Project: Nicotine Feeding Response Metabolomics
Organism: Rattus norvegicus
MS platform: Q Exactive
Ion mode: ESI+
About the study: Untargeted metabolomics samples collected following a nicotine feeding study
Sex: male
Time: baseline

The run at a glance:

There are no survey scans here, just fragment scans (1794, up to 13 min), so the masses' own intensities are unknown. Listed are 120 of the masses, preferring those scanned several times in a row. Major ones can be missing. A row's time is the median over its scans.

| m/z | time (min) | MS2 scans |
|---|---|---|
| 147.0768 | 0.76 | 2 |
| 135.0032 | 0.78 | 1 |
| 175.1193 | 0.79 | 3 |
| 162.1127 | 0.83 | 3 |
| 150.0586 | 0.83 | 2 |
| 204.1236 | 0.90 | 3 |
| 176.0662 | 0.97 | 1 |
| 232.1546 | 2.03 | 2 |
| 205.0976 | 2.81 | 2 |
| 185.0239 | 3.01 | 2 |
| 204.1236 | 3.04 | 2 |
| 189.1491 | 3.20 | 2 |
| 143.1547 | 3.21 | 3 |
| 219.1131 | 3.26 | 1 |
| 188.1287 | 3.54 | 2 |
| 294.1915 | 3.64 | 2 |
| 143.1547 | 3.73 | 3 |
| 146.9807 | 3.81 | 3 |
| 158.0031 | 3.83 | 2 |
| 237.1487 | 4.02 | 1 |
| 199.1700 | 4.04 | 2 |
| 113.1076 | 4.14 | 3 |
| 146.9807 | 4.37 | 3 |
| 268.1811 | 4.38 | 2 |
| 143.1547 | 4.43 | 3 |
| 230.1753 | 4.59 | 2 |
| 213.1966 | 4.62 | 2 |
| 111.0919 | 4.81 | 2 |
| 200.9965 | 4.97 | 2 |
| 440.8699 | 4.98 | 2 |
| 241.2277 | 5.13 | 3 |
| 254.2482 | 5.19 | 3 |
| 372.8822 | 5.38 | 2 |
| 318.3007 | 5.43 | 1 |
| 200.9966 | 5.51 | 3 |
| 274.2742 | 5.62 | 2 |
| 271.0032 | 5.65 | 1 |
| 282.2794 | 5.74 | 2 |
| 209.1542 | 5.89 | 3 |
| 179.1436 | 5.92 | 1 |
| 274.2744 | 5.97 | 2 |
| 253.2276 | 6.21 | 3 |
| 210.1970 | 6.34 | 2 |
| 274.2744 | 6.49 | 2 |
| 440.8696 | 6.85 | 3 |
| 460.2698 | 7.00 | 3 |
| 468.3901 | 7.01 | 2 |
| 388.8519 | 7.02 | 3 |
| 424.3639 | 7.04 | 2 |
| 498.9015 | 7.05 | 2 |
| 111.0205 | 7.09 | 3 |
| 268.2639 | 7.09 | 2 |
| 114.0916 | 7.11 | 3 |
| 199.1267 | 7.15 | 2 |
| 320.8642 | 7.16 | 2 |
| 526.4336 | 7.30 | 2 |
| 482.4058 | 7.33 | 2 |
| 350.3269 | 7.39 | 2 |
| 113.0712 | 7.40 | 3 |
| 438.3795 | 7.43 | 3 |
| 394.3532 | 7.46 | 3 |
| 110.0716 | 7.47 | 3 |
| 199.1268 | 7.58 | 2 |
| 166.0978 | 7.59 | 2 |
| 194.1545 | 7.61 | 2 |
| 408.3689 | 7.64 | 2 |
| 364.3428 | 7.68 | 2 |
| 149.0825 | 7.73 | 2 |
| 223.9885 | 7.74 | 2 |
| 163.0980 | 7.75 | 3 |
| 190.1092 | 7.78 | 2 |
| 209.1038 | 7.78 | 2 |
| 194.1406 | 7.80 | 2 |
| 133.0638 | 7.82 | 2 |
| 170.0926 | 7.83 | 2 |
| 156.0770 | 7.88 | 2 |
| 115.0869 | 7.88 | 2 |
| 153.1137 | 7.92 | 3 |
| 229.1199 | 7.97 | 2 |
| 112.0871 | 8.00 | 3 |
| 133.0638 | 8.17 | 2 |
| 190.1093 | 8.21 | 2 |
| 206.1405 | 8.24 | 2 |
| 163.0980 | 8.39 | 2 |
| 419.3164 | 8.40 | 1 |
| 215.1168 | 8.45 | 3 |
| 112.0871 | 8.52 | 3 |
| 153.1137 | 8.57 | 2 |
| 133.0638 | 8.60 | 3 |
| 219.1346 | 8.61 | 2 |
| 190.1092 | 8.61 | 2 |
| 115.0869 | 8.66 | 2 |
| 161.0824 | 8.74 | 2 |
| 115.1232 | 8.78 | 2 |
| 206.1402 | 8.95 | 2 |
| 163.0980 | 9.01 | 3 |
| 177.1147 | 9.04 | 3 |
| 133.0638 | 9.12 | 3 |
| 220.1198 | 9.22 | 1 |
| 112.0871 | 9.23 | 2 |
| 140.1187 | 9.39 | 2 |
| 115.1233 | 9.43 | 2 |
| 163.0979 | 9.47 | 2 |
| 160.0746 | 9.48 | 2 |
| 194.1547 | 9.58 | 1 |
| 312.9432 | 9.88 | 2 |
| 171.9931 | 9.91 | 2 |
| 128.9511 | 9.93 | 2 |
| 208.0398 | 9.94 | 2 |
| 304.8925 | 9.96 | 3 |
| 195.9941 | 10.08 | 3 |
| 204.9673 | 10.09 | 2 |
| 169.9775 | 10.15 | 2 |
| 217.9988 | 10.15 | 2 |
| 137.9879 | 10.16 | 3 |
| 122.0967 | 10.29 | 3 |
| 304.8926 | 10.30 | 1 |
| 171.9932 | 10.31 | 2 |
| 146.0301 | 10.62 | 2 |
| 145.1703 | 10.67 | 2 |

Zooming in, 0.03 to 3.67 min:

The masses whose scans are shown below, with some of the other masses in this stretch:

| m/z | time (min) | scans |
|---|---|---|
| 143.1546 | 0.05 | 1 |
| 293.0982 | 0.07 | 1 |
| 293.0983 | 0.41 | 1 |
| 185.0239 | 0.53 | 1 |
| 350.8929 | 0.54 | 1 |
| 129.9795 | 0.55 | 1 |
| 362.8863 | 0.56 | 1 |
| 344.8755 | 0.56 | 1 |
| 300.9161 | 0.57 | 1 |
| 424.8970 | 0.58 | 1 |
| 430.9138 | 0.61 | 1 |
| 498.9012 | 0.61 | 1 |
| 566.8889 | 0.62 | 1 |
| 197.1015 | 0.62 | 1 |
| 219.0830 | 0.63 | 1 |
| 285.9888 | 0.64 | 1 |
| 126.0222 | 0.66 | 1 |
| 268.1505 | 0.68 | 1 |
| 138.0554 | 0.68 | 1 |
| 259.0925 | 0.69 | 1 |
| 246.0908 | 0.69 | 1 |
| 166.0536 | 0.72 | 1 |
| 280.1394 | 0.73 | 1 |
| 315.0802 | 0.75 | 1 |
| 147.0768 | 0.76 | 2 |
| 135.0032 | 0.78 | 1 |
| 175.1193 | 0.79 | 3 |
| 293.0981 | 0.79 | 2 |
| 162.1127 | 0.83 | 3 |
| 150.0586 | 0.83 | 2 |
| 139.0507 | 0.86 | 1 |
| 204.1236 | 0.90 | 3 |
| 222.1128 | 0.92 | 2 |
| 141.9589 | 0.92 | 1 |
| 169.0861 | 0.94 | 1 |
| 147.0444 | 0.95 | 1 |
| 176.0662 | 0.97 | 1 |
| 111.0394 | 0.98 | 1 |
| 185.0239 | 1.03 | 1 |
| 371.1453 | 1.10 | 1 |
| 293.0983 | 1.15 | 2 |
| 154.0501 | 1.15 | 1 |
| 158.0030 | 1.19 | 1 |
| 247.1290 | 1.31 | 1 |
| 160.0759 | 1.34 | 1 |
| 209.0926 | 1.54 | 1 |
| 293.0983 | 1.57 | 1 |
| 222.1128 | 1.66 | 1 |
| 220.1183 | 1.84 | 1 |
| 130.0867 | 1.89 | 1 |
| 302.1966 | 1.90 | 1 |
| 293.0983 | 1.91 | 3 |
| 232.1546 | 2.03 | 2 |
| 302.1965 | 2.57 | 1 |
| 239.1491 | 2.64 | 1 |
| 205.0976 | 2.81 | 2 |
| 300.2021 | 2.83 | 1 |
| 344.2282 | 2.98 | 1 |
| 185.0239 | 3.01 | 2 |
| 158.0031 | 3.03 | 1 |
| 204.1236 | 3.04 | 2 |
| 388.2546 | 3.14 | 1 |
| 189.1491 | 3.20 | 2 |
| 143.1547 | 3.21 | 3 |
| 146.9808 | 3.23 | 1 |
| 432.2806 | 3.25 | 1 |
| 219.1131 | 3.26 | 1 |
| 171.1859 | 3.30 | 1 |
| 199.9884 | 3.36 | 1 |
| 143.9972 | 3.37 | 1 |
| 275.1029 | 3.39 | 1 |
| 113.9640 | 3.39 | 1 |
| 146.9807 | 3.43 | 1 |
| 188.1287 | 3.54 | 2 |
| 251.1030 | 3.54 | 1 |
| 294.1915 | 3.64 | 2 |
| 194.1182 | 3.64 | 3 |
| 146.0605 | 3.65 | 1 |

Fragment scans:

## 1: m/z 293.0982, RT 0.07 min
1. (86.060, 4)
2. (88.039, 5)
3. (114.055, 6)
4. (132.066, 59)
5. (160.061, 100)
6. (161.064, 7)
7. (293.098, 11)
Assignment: Assigned product ions: 160.061 C6H10NO4+, 132.066 C5H10NO3+, 114.055 C5H8NO2+, 88.039 C3H6NO2+, 86.060 C4H8NO+. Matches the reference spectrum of EDTA. Formula C10H16N2O8, ion [M+H]+, structure O=C(O)CN(CCN(CC(=O)O)CC(=O)O)CC(=O)O.

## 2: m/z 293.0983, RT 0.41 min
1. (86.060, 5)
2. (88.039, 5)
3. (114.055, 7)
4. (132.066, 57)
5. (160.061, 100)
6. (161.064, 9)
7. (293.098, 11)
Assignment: Assigned ions: 160.061 C6H10NO4+, 132.066 C5H10NO3+. Neutral formula C10H16N2O8 ([M+H]+); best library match EDTA, SMILES O=C(O)CN(CCN(CC(=O)O)CC(=O)O)CC(=O)O.

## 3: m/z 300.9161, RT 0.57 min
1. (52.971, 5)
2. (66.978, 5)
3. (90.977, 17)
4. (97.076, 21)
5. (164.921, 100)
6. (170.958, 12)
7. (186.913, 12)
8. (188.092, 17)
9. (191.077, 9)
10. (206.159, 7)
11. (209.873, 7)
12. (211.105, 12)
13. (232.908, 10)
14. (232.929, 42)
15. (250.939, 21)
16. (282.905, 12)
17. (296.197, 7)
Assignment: Reads as inorganic or metal-containing ion.

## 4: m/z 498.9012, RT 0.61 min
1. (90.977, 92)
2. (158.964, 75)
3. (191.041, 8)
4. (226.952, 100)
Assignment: Reads as salt cluster ion.

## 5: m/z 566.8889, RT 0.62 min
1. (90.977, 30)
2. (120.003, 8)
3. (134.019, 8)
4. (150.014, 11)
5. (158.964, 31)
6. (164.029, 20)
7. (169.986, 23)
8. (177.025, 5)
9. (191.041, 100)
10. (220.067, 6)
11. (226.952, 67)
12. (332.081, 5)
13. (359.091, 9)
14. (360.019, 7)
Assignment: Reads as salt cluster ion. A better scan would help confirm this.

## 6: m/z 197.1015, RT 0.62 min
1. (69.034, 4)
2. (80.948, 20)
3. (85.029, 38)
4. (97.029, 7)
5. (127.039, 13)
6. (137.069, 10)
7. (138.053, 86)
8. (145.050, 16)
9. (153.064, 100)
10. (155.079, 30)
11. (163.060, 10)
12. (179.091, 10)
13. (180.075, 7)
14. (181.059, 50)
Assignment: Neutral losses: H2O to 179.091.

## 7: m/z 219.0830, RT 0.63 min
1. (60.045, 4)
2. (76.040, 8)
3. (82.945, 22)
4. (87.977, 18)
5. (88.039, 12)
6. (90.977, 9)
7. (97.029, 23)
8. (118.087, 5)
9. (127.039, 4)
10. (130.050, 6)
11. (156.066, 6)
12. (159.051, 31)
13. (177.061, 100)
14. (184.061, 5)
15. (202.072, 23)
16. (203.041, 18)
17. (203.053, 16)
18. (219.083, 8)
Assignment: Not annotated.

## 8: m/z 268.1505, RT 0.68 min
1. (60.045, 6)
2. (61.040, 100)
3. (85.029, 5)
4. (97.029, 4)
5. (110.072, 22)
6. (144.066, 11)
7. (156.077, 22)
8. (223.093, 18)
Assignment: Neutral losses: C2H7N to 223.093. Fragments with one fitting formula: 144.066 C6H10NO3+, 60.045 C2H6NO+. Ranked ion formulas (unconfirmed): C9H22N3O6+ 0.48.

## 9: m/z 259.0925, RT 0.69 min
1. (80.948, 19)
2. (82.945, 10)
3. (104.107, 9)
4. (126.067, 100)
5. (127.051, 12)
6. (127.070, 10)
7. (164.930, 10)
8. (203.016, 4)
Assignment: Neutral losses: C5H8O4 to 127.051. Ion formula probably C10H15N2O6+. A better scan would help confirm this.

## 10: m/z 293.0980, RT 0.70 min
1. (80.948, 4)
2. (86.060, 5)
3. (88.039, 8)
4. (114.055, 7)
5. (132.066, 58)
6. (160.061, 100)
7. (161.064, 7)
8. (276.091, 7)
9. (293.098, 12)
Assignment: Peaks explained: 160.061 C6H10NO4+, 132.066 C5H10NO3+, 114.055 C5H8NO2+, 88.039 C3H6NO2+. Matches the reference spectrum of EDTA. Formula C10H16N2O8, ion [M+H]+, structure O=C(O)CN(CCN(CC(=O)O)CC(=O)O)CC(=O)O.

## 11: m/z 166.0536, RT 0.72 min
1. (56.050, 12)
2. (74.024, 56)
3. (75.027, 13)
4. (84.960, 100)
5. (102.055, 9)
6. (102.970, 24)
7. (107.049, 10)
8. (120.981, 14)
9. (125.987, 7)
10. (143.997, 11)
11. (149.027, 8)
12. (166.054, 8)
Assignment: Assigned ions: 149.027 C5H9O3S+, 102.055 C4H8NO2+, 74.024 C2H4NO2+, 56.050 C3H6N+. [M+H]+ of C5H11NO3S, probably Methionine sulfoxide, C[S+]([O-])CCC(N)C(=O)O. Some main peaks are unassigned, so the spectrum may be mixed.

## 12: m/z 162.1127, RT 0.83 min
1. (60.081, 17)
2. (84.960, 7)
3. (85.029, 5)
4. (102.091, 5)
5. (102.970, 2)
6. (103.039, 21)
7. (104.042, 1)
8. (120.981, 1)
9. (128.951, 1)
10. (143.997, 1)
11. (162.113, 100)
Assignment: Fragments: 103.039 C4H7O3+, 85.029 C4H5O2+, 60.081 C3H10N+. The ion is C7H16NO3+.

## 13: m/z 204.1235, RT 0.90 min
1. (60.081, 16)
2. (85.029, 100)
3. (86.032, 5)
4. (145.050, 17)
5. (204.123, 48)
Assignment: Losses: C3H9N (trimethylamine) to 145.050. Diagnostic: 85.029 acylcarnitine marker. Acetylcarnitine, C9H18NO4, [M]+, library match (level 2). SMILES C[N+](C)(C)CC(CC(=O)O)OC(C)=O

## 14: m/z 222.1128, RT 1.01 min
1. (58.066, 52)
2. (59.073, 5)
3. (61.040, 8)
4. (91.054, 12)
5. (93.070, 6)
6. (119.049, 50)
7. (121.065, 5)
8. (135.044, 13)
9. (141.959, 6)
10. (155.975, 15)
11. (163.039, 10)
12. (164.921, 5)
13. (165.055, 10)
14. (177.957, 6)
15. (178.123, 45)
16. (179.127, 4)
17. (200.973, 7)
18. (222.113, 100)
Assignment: Fragment formulas: 178.123 C11H16NO+, 119.049 C8H7O+, 58.066 C3H8N+. The ion is C12H16NO3+.

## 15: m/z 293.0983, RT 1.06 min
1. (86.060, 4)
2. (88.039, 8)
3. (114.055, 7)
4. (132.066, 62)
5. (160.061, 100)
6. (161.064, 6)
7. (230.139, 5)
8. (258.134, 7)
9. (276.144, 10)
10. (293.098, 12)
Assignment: Assigned ions: 160.061 C6H10NO4+, 132.066 C5H10NO3+, 114.055 C5H8NO2+, 88.039 C3H6NO2+, 86.060 C4H8NO+. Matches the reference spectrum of EDTA. Formula C10H16N2O8, ion [M+H]+, structure O=C(O)CN(CCN(CC(=O)O)CC(=O)O)CC(=O)O.

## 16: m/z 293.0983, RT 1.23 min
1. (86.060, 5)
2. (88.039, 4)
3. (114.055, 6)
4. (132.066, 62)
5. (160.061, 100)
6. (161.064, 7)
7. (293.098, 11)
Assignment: Peaks explained: 160.061 C6H10NO4+, 132.066 C5H10NO3+, 114.055 C5H8NO2+. [M+H]+, C10H16N2O8, O=C(O)CN(CCN(CC(=O)O)CC(=O)O)CC(=O)O, EDTA [level 2] Isomers are not excluded.

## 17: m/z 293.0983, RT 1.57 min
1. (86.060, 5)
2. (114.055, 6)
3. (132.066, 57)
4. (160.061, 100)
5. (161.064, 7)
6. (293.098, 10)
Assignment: Fragment formulas: 160.061 C6H10NO4+, 132.066 C5H10NO3+, 114.055 C5H8NO2+. C10H16N2O8, seen as [M+H]+. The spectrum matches EDTA, O=C(O)CN(CCN(CC(=O)O)CC(=O)O)CC(=O)O (MSI level 2).

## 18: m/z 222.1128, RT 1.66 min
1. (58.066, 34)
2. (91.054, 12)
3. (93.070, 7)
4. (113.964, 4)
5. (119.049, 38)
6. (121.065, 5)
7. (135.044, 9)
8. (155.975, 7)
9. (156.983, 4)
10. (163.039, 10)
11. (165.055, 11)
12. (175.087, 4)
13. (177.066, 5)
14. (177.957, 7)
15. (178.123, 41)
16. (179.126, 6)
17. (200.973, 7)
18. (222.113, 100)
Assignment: Assigned product ions: 178.123 C11H16NO+, 119.049 C8H7O+. The ion is C12H16NO3+.

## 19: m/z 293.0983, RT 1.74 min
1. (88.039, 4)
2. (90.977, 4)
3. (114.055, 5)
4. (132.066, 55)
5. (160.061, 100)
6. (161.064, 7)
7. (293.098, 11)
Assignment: Assigned product ions: 160.061 C6H10NO4+, 132.066 C5H10NO3+. [M+H]+, C10H16N2O8, O=C(O)CN(CCN(CC(=O)O)CC(=O)O)CC(=O)O, EDTA [level 2]

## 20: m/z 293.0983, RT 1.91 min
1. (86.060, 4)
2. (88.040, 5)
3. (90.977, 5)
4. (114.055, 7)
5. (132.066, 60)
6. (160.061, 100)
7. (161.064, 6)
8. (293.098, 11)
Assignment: Fragment formulas: 160.061 C6H10NO4+, 132.066 C5H10NO3+. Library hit: EDTA; C10H16N2O8; [M+H]+; O=C(O)CN(CCN(CC(=O)O)CC(=O)O)CC(=O)O.

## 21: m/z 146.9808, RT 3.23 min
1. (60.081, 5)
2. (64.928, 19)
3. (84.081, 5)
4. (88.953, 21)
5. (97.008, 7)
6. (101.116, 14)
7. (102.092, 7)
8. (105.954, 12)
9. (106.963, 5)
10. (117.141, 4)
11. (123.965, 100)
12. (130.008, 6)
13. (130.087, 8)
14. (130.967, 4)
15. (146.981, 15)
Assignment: Reads as inorganic or metal-containing ion.

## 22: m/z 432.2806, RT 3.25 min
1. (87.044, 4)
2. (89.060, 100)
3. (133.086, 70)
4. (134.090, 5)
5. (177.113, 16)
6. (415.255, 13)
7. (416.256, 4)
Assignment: Neutral losses: NH3 to 415.255. Assigned product ions: 177.113 C8H17O4+, 133.086 C6H13O3+, 89.060 C4H9O2+. [M+NH4]+ of C18H38O10, probably Nonaethylene glycol, OCCOCCOCCOCCOCCOCCOCCOCCOCCO.
Structure candidates for C18H38O10 [M+NH4]+, most likely first: Nonaethylene glycol, OCCOCCOCCOCCOCCOCCOCCOCCOCCO: 0.87; not listed: 0.13

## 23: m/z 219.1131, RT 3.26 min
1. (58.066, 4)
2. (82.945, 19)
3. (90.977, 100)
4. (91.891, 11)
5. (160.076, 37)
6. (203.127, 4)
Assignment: Fragments: 160.076 C10H10NO+, 58.066 C3H8N+. The ion is C12H15N2O2+. Some main peaks are unassigned, so the spectrum may be mixed.

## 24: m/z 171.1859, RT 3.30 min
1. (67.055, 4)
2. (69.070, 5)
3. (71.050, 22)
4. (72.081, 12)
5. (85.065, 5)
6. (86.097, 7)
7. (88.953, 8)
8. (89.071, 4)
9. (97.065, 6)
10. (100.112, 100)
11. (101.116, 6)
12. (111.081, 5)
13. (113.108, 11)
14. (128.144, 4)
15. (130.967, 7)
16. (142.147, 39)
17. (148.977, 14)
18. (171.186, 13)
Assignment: Peaks explained: 113.108 C6H13N2+, 100.112 C6H14N+, 72.081 C4H10N+. C10H23N2+; most likely C10H22N2 as [M+H]+. No structure assigned.

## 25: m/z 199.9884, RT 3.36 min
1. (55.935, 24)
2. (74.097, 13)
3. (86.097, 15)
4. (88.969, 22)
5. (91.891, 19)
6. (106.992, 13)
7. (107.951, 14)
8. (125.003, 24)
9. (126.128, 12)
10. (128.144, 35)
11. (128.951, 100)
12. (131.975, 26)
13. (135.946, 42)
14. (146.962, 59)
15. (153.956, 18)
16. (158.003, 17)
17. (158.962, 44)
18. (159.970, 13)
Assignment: Reads as inorganic or metal-containing ion.

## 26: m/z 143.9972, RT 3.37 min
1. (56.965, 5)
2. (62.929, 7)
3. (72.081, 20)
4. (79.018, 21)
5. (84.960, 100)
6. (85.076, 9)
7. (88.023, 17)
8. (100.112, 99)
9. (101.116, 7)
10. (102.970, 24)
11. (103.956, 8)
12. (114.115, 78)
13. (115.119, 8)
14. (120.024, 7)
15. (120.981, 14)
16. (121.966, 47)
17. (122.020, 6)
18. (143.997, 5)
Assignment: Fragments with one fitting formula: 79.018 C5H3O+.

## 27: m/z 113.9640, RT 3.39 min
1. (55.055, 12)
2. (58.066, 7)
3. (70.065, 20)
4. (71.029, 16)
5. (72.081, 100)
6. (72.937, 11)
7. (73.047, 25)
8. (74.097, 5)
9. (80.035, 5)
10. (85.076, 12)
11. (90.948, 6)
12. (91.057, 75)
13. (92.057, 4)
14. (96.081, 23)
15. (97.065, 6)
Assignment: Not annotated.

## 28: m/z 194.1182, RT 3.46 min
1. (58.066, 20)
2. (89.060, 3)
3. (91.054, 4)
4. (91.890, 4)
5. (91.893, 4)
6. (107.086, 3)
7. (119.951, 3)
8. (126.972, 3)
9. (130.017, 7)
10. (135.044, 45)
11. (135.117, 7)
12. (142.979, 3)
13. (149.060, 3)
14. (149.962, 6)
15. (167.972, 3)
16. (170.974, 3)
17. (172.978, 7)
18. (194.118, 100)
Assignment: Neutral losses: C3H9N to 135.044. Assigned product ions: 135.117 C10H15+, 135.044 C8H7O2+, 58.066 C3H8N+. Ion formula probably C11H16NO2+.
Structure candidates, most likely first: (3-carboxyphenyl)methyl-trimethylazanium, C[N+](C)(C)Cc1cccc(C(=O)O)c1 as [M]+: 0.34; (4-carboxyphenyl)methyl-trimethylazanium, C[N+](C)(C)Cc1ccc(C(=O)O)cc1 as [M]+: 0.12; 1,3-Benzodioxolylbutanamine, CCC(N)Cc1ccc2c(c1)OCO2 as [M+H]+: 0.05; not listed: 0.49

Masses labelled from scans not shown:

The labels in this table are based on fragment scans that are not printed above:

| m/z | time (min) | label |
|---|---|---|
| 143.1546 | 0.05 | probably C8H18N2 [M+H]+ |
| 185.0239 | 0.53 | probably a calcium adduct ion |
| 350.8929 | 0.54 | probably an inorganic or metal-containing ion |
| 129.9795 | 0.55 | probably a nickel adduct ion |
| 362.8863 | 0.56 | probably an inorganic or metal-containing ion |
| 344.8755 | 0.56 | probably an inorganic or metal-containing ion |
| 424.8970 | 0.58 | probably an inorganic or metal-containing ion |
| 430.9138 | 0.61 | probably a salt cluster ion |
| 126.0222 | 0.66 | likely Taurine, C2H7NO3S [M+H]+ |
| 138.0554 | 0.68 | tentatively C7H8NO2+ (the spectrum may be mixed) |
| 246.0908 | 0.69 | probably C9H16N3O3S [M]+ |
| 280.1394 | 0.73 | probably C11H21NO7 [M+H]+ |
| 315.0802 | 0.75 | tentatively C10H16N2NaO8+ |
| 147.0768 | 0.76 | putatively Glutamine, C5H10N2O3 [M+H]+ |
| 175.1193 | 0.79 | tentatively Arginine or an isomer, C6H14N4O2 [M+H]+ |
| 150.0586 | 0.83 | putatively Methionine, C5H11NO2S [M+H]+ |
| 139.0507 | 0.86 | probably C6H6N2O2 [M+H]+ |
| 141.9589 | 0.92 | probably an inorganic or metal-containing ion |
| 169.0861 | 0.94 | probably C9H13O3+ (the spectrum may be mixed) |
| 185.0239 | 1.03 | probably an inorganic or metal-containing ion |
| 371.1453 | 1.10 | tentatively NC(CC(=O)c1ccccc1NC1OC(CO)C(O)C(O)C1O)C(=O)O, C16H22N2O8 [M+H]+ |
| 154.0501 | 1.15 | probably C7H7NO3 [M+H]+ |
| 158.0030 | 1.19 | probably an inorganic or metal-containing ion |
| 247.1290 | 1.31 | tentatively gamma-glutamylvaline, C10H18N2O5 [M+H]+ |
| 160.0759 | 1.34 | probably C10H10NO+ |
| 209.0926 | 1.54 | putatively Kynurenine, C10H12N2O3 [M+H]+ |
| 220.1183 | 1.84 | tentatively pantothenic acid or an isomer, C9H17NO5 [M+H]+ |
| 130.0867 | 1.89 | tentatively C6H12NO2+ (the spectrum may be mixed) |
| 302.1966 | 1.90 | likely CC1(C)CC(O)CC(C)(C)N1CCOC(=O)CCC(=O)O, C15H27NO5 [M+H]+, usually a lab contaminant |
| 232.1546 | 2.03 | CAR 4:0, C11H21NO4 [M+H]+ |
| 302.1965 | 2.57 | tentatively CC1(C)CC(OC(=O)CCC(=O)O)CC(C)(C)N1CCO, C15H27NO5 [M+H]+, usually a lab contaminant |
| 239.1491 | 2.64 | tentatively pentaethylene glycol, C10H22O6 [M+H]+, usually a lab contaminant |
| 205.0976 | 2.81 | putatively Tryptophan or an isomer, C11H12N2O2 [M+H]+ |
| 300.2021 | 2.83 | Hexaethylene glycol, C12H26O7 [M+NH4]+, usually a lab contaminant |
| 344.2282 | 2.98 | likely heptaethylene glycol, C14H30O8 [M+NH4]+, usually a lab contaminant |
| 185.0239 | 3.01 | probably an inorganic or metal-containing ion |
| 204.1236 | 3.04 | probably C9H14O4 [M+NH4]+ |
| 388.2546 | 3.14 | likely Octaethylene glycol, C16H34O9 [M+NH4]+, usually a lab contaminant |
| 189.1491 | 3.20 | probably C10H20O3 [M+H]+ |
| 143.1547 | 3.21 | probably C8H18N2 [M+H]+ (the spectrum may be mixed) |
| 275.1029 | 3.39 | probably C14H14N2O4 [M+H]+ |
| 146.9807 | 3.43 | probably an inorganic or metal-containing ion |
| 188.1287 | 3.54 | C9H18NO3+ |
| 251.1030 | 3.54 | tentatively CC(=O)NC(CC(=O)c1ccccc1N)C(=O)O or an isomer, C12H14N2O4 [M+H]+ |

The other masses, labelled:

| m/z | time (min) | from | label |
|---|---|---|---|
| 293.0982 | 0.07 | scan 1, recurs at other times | putatively EDTA, C10H16N2O8 [M+H]+, usually a lab contaminant (perhaps background, or a peak's tail) |
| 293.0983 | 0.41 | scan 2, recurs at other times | putatively EDTA, C10H16N2O8 [M+H]+, usually a lab contaminant (perhaps background, or a peak's tail) |
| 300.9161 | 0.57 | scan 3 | probably an inorganic or metal-containing ion |
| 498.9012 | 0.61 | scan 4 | probably a salt cluster ion |
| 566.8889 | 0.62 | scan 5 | probably a salt cluster ion |
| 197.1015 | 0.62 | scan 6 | no label |
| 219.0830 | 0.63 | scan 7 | no label |
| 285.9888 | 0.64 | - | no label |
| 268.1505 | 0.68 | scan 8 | no label |
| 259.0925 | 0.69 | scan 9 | tentatively C10H15N2O6+ |
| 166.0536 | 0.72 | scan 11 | likely Methionine sulfoxide, C5H11NO3S [M+H]+ (the spectrum may be mixed) |
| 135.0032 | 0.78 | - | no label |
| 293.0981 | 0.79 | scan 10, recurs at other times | putatively EDTA, C10H16N2O8 [M+H]+, usually a lab contaminant (perhaps background, or a peak's tail) |
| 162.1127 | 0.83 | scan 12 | C7H16NO3+ |
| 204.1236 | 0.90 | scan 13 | putatively Acetylcarnitine, C9H18NO4 [M]+ |
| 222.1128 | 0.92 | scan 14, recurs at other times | C12H16NO3+ (perhaps background, or a peak's tail) |
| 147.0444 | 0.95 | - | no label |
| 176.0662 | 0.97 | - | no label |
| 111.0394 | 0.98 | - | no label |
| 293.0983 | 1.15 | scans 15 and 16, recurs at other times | putatively EDTA, C10H16N2O8 [M+H]+, usually a lab contaminant (perhaps background, or a peak's tail) |
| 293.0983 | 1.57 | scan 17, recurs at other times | putatively EDTA, C10H16N2O8 [M+H]+, usually a lab contaminant (perhaps background, or a peak's tail) |
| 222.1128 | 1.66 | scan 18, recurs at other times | C12H16NO3+ (perhaps background, or a peak's tail) |
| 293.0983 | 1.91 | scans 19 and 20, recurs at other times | putatively EDTA, C10H16N2O8 [M+H]+, usually a lab contaminant (perhaps background, or a peak's tail) |
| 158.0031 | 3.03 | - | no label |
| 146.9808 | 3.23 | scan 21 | probably an inorganic or metal-containing ion |
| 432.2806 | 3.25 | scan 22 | likely Nonaethylene glycol, C18H38O10 [M+NH4]+, usually a lab contaminant |
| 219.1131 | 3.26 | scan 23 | probably C12H15N2O2+ (the spectrum may be mixed) |
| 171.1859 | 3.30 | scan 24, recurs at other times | probably C10H22N2 [M+H]+ (perhaps background, or a peak's tail) |
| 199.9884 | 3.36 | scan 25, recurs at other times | probably an inorganic or metal-containing ion (perhaps background, or a peak's tail) |
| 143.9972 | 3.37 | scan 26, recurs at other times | no label (perhaps background, or a peak's tail) |
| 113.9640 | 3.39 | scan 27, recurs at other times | no label (perhaps background, or a peak's tail) |
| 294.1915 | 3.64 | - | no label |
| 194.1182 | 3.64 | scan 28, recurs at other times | tentatively C11H16NO2+ (perhaps background, or a peak's tail) |
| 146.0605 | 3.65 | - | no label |